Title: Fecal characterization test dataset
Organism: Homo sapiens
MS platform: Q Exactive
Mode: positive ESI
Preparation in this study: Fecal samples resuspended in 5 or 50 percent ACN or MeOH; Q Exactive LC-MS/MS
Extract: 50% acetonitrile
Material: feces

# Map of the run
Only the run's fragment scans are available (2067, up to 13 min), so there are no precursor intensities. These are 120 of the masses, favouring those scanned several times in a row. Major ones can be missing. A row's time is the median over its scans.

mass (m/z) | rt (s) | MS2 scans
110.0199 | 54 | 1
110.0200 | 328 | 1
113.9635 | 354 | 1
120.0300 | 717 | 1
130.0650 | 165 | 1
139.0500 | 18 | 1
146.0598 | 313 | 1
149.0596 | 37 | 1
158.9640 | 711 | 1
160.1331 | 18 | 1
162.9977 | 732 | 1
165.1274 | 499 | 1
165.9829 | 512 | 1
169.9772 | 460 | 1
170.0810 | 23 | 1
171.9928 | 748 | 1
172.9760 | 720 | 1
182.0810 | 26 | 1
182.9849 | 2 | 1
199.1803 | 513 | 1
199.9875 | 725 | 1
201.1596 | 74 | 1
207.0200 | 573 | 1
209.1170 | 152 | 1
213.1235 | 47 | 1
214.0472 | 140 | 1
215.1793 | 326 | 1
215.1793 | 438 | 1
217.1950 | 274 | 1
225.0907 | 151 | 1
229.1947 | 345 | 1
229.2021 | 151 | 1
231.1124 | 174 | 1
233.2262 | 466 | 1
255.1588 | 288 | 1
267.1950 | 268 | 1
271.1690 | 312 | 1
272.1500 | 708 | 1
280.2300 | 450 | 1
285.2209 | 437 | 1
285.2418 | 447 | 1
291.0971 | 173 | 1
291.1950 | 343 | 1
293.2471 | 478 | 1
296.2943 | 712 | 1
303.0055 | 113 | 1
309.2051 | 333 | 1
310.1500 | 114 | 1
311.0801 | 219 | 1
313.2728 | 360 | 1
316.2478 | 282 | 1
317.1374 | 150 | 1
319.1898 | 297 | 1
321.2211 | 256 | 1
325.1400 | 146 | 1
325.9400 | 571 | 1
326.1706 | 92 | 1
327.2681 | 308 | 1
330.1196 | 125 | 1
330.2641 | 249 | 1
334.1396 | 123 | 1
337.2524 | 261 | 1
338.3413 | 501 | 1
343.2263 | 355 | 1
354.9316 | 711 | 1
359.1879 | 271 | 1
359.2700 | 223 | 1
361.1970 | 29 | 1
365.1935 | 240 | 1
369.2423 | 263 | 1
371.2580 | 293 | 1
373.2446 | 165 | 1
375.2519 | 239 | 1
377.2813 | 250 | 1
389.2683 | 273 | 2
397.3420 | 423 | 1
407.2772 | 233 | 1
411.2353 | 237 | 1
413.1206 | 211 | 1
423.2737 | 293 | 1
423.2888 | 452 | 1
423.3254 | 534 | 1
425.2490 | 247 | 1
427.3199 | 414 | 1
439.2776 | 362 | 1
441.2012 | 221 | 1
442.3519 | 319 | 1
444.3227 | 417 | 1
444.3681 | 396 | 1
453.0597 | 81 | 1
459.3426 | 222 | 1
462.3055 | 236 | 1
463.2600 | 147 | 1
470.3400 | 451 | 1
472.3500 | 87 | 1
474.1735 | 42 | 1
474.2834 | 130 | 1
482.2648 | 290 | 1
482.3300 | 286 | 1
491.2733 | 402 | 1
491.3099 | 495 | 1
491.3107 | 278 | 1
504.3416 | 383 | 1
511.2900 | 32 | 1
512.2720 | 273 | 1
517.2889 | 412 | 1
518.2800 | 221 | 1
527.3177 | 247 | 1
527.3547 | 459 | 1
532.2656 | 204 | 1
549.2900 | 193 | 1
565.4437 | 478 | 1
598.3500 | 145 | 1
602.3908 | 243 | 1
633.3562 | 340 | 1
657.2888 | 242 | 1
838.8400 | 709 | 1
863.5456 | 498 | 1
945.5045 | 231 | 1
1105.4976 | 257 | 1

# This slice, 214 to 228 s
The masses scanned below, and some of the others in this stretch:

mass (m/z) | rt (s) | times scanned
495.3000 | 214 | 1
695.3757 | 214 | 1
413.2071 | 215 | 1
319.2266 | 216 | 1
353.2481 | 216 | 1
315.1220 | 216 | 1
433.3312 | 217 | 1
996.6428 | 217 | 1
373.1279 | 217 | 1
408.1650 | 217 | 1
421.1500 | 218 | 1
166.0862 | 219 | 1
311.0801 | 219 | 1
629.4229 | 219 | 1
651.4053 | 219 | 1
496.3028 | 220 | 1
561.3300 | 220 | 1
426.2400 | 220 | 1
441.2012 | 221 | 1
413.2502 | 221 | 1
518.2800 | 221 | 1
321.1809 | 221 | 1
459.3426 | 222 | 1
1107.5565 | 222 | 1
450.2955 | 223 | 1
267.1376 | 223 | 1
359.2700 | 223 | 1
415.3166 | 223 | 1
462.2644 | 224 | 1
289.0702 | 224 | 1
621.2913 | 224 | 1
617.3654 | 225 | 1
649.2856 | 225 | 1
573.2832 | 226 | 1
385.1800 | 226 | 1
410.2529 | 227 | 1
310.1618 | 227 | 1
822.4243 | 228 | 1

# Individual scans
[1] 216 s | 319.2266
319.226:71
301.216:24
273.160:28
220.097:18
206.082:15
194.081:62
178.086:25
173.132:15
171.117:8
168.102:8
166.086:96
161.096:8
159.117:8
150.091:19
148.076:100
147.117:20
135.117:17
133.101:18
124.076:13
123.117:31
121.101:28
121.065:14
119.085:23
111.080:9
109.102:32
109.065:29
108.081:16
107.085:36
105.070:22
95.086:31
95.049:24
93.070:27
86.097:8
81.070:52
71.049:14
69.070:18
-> The ion is C20H31O3+.
Fragment ions:
  319.226 precursor
  301.216 C20H29O2+ (loss of H2O)
  173.132 C13H17+
  171.117 C13H15+
  161.096 C11H13O+
  159.117 C12H15+
  147.117 C11H15+
  135.117 C10H15+
  133.101 C10H13+
  123.117 C9H15+
  121.101 C9H13+
  121.065 C8H9O+
  119.085 C9H11+
  111.080 C7H11O+
  109.102 C8H13+
  109.065 C7H9O+
  107.085 C8H11+
  105.070 C8H9+
  95.086 C7H11+
  95.049 C6H7O+
  93.070 C7H9+
  81.070 C6H9+
  71.049 C4H7O+
  69.070 C5H9+

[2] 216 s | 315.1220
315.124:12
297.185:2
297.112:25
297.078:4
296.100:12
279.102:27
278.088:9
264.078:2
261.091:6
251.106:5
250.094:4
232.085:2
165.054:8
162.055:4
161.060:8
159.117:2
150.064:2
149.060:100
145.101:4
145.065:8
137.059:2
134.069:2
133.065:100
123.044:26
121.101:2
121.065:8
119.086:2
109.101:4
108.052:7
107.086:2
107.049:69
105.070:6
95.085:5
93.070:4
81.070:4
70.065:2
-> Likely formula C18H18O5 ([M+H]+, ion C18H19O5+).
Fragment ions:
  315.124 precursor
  297.112 C18H17O4+ (loss of H2O)
  279.102 C18H15O3+ (loss of 2 H2O)
  261.091 C18H13O2+ (loss of 3 H2O)
  251.106 C17H15O2+ (loss of CH2O2 + H2O)
  165.054 C9H9O3+
  161.060 C10H9O2+
  149.060 C9H9O2+
  145.101 C11H13+
  145.065 C10H9O+
  133.065 C9H9O+
  123.044 C7H7O2+
  121.065 C8H9O+
  107.049 C7H7O+
  105.070 C8H9+
  95.085 C7H11+
  93.070 C7H9+
Candidates for C18H18O5 [M+H]+, with the chance of each:
  0.26 5-Hydroxyenterolactone, O=C1OCC(Cc2cccc(O)c2)C1Cc1cc(O)cc(O)c1
  0.10 4'-Hydroxyenterolactone, O=C1OCC(Cc2ccc(O)c(O)c2)C1Cc1cccc(O)c1
  0.08 4-Hydroxyenterolactone, O=C1OCC(Cc2cccc(O)c2)C1Cc1ccc(O)c(O)c1
  0.04 6'-Hydroxyenterolactone, O=C1OCC(Cc2cc(O)ccc2O)C1Cc1cccc(O)c1
  0.04 6-Hydroxyenterolactone, O=C1OCC(Cc2cccc(O)c2)C1Cc1cc(O)ccc1O
  0.48 not listed

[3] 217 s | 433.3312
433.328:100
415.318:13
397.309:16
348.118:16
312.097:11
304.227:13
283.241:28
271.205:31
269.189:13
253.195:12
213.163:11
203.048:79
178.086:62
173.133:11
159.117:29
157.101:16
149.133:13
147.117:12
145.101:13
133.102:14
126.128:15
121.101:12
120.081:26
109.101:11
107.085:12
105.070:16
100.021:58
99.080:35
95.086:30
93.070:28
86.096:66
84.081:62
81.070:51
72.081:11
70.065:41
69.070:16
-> By mass alone: 173.133 C13H17+, 159.117 C12H15+, 157.101 C12H13+, 149.133 C11H17+, 147.117 C11H15+, 145.101 C11H13+, 133.102 C10H13+, 126.128 C8H16N+, 121.101 C9H13+, 120.081 C8H10N+, 109.101 C8H13+, 107.085 C8H11+, 105.070 C8H9+, 99.080 C6H11O+, 95.086 C7H11+, 93.070 C7H9+, 86.096 C5H12N+, 84.081 C5H10N+, 81.070 C6H9+, 72.081 C4H10N+, 70.065 C4H8N+, 69.070 C5H9+. No formula scored well. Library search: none.

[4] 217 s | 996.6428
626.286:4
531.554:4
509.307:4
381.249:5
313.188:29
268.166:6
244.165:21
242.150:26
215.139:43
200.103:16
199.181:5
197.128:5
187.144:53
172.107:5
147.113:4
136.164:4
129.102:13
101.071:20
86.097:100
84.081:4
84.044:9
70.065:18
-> By mass alone: 172.107 C7H14N3O2+, 129.102 C6H13N2O+, 101.071 C4H9N2O+, 86.097 C5H12N+, 84.044 C4H6NO+, 70.065 C4H8N+. No formula scored well. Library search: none.

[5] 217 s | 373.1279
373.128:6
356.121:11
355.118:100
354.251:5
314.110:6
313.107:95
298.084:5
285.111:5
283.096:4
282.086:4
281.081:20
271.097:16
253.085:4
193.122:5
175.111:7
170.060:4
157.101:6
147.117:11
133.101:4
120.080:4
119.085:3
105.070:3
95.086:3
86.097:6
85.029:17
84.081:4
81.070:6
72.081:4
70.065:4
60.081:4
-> Likely formula C20H20O7 ([M+H]+, ion C20H21O7+).
Fragment ions:
  373.128 precursor
  355.118 C20H19O6+ (loss of H2O)
  313.107 C18H17O5+ (loss of C2H4O2)
  285.111 C17H17O4+ (loss of C3H4O3)
  281.081 C17H13O4+ (loss of C3H8O3)
  271.097 C16H15O4+
  193.122 C12H17O2+
  175.111 C12H15O+
  157.101 C12H13+
  147.117 C11H15+
  85.029 C4H5O2+
  81.070 C6H9+

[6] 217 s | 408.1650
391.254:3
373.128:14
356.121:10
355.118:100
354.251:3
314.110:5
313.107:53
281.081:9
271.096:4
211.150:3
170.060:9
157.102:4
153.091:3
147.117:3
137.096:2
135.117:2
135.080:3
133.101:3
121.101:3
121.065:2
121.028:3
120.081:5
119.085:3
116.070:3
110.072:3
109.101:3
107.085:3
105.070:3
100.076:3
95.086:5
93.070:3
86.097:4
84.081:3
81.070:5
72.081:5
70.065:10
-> Likely formula C20H22O8 ([M+NH4]+, ion C20H26NO8+).
Fragment ions:
  373.128 C20H21O7+ (loss of H2O + NH3)
  355.118 C20H19O6+ (loss of 2 H2O + NH3)
  313.107 C18H17O5+
  281.081 C17H13O4+
  271.096 C16H15O4+
  170.060 C11H8NO+
  157.102 C12H13+
  95.086 C7H11+
  81.070 C6H9+
Candidates for C20H22O8 [M+NH4]+, with the chance of each:
  0.43 COc1cc(CCC(=O)O)cc(-c2cc(CCC(=O)O)cc(OC)c2O)c1O
  0.05 COc1ccc(-c2c(C(=O)O)cc(OC)c(OC)c2OC)c(CCC(=O)O)c1
  0.52 not listed

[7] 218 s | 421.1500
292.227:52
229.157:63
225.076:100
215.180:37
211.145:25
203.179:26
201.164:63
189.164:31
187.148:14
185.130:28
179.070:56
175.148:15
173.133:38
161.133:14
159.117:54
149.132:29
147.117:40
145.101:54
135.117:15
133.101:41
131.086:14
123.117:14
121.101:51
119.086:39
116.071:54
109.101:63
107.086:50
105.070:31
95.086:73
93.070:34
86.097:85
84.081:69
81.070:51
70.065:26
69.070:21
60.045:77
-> By mass alone: 173.133 C13H17+, 161.133 C12H17+, 159.117 C12H15+, 149.132 C11H17+, 147.117 C11H15+, 145.101 C11H13+, 135.117 C10H15+, 133.101 C10H13+, 131.086 C10H11+, 123.117 C9H15+, 121.101 C9H13+, 119.086 C9H11+, 116.071 C5H10NO2+, 109.101 C8H13+, 107.086 C8H11+, 105.070 C8H9+, 95.086 C7H11+, 93.070 C7H9+, 86.097 C5H12N+, 84.081 C5H10N+, 81.070 C6H9+, 70.065 C4H8N+, 69.070 C5H9+, 60.045 C2H6NO+. Ranked ion formulas (unconfirmed): C22H21N4O5+ 0.50. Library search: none.

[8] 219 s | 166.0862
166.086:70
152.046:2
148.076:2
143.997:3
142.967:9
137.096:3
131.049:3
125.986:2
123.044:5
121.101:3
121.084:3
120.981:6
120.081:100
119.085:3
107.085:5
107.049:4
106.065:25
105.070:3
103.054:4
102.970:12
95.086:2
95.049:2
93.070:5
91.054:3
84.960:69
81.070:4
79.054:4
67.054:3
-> Likely formula C9H11NO2 ([M+H]+, ion C9H12NO2+).
Fragment ions:
  166.086 precursor
  123.044 C7H7O2+ (loss of C2H5N)
  120.081 C8H10N+ (loss of CH2O2)
  107.085 C8H11+ (loss of CHNO2)
  107.049 C7H7O+ (loss of C2H5NO)
  106.065 C7H8N+ (loss of C2H4O2)
  103.054 C8H7+ (loss of CH5NO2)
  93.070 C7H9+ (loss of C2H3NO2)
  79.054 C6H7+ (loss of C3H5NO2)
Candidates for C9H11NO2 [M+H]+, with the chance of each:
  0.41 Phenylalanine, NC(Cc1ccccc1)C(=O)O
  0.59 not listed

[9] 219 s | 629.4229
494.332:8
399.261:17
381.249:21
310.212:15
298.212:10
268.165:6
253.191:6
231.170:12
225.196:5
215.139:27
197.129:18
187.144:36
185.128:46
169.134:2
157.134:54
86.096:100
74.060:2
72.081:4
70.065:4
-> Likely formula C30H56N6O8 ([M+H]+, ion C30H57N6O8+).
Fragment ions:
  494.332 C25H44N5O5+
  399.261 C19H35N4O5+
  310.212 C16H28N3O3+
  298.212 C15H28N3O3+
  268.165 C13H22N3O3+
  253.191 C14H25N2O2+
  231.170 C11H23N2O3+
  225.196 C13H25N2O+
  215.139 C10H19N2O3+
  197.129 C10H17N2O2+
  187.144 C9H19N2O2+
  185.128 C9H17N2O2+
  157.134 C8H17N2O+
  86.096 C5H12N+
  72.081 C4H10N+

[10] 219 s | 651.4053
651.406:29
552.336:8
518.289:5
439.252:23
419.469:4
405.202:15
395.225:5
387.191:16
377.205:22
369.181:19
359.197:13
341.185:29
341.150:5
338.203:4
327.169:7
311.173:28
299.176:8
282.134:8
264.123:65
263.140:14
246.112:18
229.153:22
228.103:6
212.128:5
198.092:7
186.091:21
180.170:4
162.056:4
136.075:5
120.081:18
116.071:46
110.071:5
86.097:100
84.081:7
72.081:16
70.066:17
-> Appears at about the same time as scan 9, and the two masses fit one molecule, C30H56N6O8, as [M+H]+ there and [M+Na]+ here. That would make the ion C30H56N6NaO8+.
Fragment ions:
  651.406 precursor
  552.336 C25H47N5NaO7+ (loss of C5H9NO)
  395.225 C14H31N6O7+
  377.205 C18H30N2NaO5+
  341.185 C20H25N2O3+
  327.169 C19H23N2O3+
  311.173 C17H24N2NaO2+
  299.176 C18H23N2O2+
  246.112 C14H16NO3+
  228.103 C14H14NO2+
  212.128 C11H18NO3+
  198.092 C13H12NO+
  186.091 C12H12NO+
  136.075 C8H10NO+
  120.081 C8H10N+
  116.071 C5H10NO2+
  110.071 C5H8N3+
  86.097 C5H12N+
  84.081 C5H10N+
  72.081 C4H10N+
  70.066 C4H8N+

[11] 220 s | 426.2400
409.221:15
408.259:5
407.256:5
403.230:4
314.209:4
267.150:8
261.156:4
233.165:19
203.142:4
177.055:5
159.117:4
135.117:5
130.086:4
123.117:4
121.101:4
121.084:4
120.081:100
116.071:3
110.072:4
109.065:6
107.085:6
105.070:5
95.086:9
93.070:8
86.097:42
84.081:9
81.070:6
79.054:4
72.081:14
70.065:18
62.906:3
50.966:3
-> Likely formula C24H31N3O4 ([M+H]+, ion C24H32N3O4+). Class: Polypeptides.
Fragment ions:
  267.150 C17H19N2O+
  233.165 C14H21N2O+
  203.142 C14H19O+
  177.055 C10H9O3+
  159.117 C12H15+
  135.117 C10H15+
  130.086 C6H12NO2+
  121.101 C9H13+
  120.081 C8H10N+
  110.072 C5H8N3+
  109.065 C7H9O+
  107.085 C8H11+
  105.070 C8H9+
  95.086 C7H11+
  93.070 C7H9+
  86.097 C5H12N+
  84.081 C5H10N+
  81.070 C6H9+
  72.081 C4H10N+
  70.065 C4H8N+
Candidates for C24H31N3O4 [M+H]+, with the chance of each:
  0.25 Phe-Leu-Phe, CC(C)CC(NC(=O)C(N)Cc1ccccc1)C(=O)NC(Cc1ccccc1)C(=O)O
  0.14 Leu-Phe-Phe, CC(C)CC(N)C(=O)NC(Cc1ccccc1)C(=O)NC(Cc1ccccc1)C(=O)O
  0.04 Phe-Phe-Leu, CC(C)CC(NC(=O)C(Cc1ccccc1)NC(=O)C(N)Cc1ccccc1)C(=O)O
  0.03 Phe-Ile-Phe, CCC(C)C(NC(=O)C(N)Cc1ccccc1)C(=O)NC(Cc1ccccc1)C(=O)O
  0.54 not listed

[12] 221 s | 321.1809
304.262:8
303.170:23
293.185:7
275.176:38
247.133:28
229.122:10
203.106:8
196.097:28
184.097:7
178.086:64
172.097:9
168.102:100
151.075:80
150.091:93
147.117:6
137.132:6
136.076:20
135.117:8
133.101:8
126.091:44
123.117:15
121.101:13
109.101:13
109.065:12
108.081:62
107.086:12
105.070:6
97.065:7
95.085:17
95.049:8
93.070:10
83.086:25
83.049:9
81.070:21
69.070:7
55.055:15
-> Likely formula C17H24N2O4 ([M+H]+, ion C17H25N2O4+).
Fragment ions:
  303.170 C17H23N2O3+ (loss of H2O)
  275.176 C16H23N2O2+ (loss of CH2O2)
  247.133 C15H19O3+ (loss of C2H6N2O)
  229.122 C15H17O2+ (loss of C2H8N2O2)
  203.106 C13H15O2+
  196.097 C10H14NO3+
  184.097 C9H14NO3+
  178.086 C10H12NO2+
  172.097 C8H14NO3+
  168.102 C9H14NO2+
  151.075 C9H11O2+
  150.091 C9H12NO+
  147.117 C11H15+
  137.132 C10H17+
  136.076 C8H10NO+
  135.117 C10H15+
  133.101 C10H13+
  126.091 C7H12NO+
  123.117 C9H15+
  121.101 C9H13+
  109.101 C8H13+
  109.065 C7H9O+
  108.081 C7H10N+
  107.086 C8H11+
  105.070 C8H9+
  97.065 C6H9O+
  95.085 C7H11+
  95.049 C6H7O+
  93.070 C7H9+
  83.086 C6H11+
  83.049 C5H7O+
  81.070 C6H9+
  69.070 C5H9+
  55.055 C4H7+

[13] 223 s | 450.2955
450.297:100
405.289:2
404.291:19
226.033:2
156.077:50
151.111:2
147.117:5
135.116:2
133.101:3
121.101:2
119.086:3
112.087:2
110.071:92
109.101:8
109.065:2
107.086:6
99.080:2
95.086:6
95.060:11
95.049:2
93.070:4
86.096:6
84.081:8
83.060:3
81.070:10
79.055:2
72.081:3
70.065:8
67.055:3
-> Tentative composition C24H40N3O5+.
Fragment ions:
  450.297 precursor
  404.291 C23H38N3O3+ (loss of CH2O2)
  156.077 C6H10N3O2+
  147.117 C11H15+
  110.071 C5H8N3+
  109.101 C8H13+
  107.086 C8H11+
  95.086 C7H11+
  95.060 C5H7N2+
  86.096 C5H12N+
  84.081 C5H10N+
  81.070 C6H9+
  70.065 C4H8N+

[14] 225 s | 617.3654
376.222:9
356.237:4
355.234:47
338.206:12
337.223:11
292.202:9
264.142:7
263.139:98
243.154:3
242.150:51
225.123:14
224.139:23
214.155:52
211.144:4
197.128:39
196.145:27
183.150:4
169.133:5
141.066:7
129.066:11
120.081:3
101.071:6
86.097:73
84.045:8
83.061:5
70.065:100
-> Likely formula C31H48N6O7 ([M+H]+, ion C31H49N6O7+).
Fragment ions:
  376.222 C20H30N3O4+
  355.234 C17H31N4O4+
  338.206 C17H28N3O4+
  292.202 C16H26N3O2+
  263.139 C14H19N2O3+
  242.150 C11H20N3O3+
  225.123 C11H17N2O3+
  224.139 C11H18N3O2+
  214.155 C10H20N3O2+
  197.128 C10H17N2O2+
  196.145 C10H18N3O+
  183.150 C10H19N2O+
  169.133 C9H17N2O+
  141.066 C6H9N2O2+
  129.066 C5H9N2O2+
  101.071 C4H9N2O+
  86.097 C5H12N+
  84.045 C4H6NO+
  83.061 C4H7N2+
  70.065 C4H8N+

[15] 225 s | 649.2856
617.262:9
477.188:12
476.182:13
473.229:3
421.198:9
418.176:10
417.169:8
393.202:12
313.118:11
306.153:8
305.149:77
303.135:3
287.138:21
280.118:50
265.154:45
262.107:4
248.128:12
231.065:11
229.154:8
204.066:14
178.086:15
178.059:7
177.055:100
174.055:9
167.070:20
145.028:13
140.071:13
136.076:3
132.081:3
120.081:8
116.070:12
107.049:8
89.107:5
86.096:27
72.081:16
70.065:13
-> By mass alone: 140.071 C7H10NO2+, 120.081 C8H10N+, 116.070 C5H10NO2+, 107.049 C7H7O+, 86.096 C5H12N+, 72.081 C4H10N+, 70.065 C4H8N+. Ranked ion formulas (unconfirmed): C34H41N4O9+ 0.10. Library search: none.

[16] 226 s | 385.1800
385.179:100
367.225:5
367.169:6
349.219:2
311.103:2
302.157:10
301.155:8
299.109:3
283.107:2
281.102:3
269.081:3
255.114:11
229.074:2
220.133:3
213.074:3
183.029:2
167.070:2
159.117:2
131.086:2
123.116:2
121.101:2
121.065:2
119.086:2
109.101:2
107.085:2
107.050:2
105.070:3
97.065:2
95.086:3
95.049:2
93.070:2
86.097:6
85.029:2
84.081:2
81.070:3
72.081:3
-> Losses from the precursor: H2O to 367.169. By mass alone: 159.117 C12H15+, 131.086 C10H11+, 123.116 C9H15+, 121.101 C9H13+, 121.065 C8H9O+, 119.086 C9H11+, 109.101 C8H13+, 107.085 C8H11+, 107.050 C7H7O+, 105.070 C8H9+, 97.065 C6H9O+, 95.086 C7H11+, 95.049 C6H7O+, 93.070 C7H9+, 86.097 C5H12N+, 85.029 C4H5O2+, 84.081 C5H10N+, 81.070 C6H9+, 72.081 C4H10N+. No formula scored well. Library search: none.

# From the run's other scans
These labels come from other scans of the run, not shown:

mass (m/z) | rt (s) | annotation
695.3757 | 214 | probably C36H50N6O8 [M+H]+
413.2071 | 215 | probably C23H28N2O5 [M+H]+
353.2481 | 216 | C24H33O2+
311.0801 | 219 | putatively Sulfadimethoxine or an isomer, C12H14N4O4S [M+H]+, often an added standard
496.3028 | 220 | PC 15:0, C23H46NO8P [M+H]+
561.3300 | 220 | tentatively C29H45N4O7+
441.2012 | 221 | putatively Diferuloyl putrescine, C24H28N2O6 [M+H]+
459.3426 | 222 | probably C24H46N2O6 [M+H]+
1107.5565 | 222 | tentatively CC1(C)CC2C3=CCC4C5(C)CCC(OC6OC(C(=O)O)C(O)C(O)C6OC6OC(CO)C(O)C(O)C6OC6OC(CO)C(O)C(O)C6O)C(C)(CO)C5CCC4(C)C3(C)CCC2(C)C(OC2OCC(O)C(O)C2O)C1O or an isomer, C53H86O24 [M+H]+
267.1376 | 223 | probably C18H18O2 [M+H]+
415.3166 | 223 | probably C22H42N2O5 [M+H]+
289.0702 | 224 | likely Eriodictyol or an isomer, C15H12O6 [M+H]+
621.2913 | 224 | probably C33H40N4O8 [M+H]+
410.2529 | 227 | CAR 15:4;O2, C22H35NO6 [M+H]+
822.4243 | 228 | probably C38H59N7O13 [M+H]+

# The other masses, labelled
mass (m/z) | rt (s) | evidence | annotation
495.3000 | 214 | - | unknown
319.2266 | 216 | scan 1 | C20H31O3+
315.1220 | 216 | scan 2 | probably C18H18O5 [M+H]+
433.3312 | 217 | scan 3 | unknown
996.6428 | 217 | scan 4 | unknown
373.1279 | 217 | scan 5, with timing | probably [M+H-H2O]+ of the molecule that gives 408.1650 (C20H22O8)
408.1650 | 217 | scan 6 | probably C20H22O8 [M+NH4]+
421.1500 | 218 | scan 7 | unknown
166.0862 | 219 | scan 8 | probably C9H11NO2 [M+H]+
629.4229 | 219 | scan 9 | probably C30H56N6O8 [M+H]+
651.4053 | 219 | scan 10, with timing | probably [M+Na]+ of the molecule that gives 629.4229 (C30H56N6O8)
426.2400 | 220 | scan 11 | probably C24H31N3O4 [M+H]+
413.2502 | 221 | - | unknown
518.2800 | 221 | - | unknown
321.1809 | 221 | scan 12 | probably C17H24N2O4 [M+H]+
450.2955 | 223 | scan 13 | tentatively C24H40N3O5+
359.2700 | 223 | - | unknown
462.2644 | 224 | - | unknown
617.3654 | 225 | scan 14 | probably C31H48N6O7 [M+H]+
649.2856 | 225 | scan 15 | unknown
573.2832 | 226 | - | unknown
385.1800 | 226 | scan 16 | unknown
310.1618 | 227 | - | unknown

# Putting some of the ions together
- At 217 s, 2 masses probably come from one molecule, C20H22O8: 408.1650 [M+NH4]+ and 373.1279 [M+H-H2O]+.
- At 219 s, 2 masses probably come from one molecule, C30H56N6O8: 629.4229 [M+H]+ and 651.4053 [M+Na]+.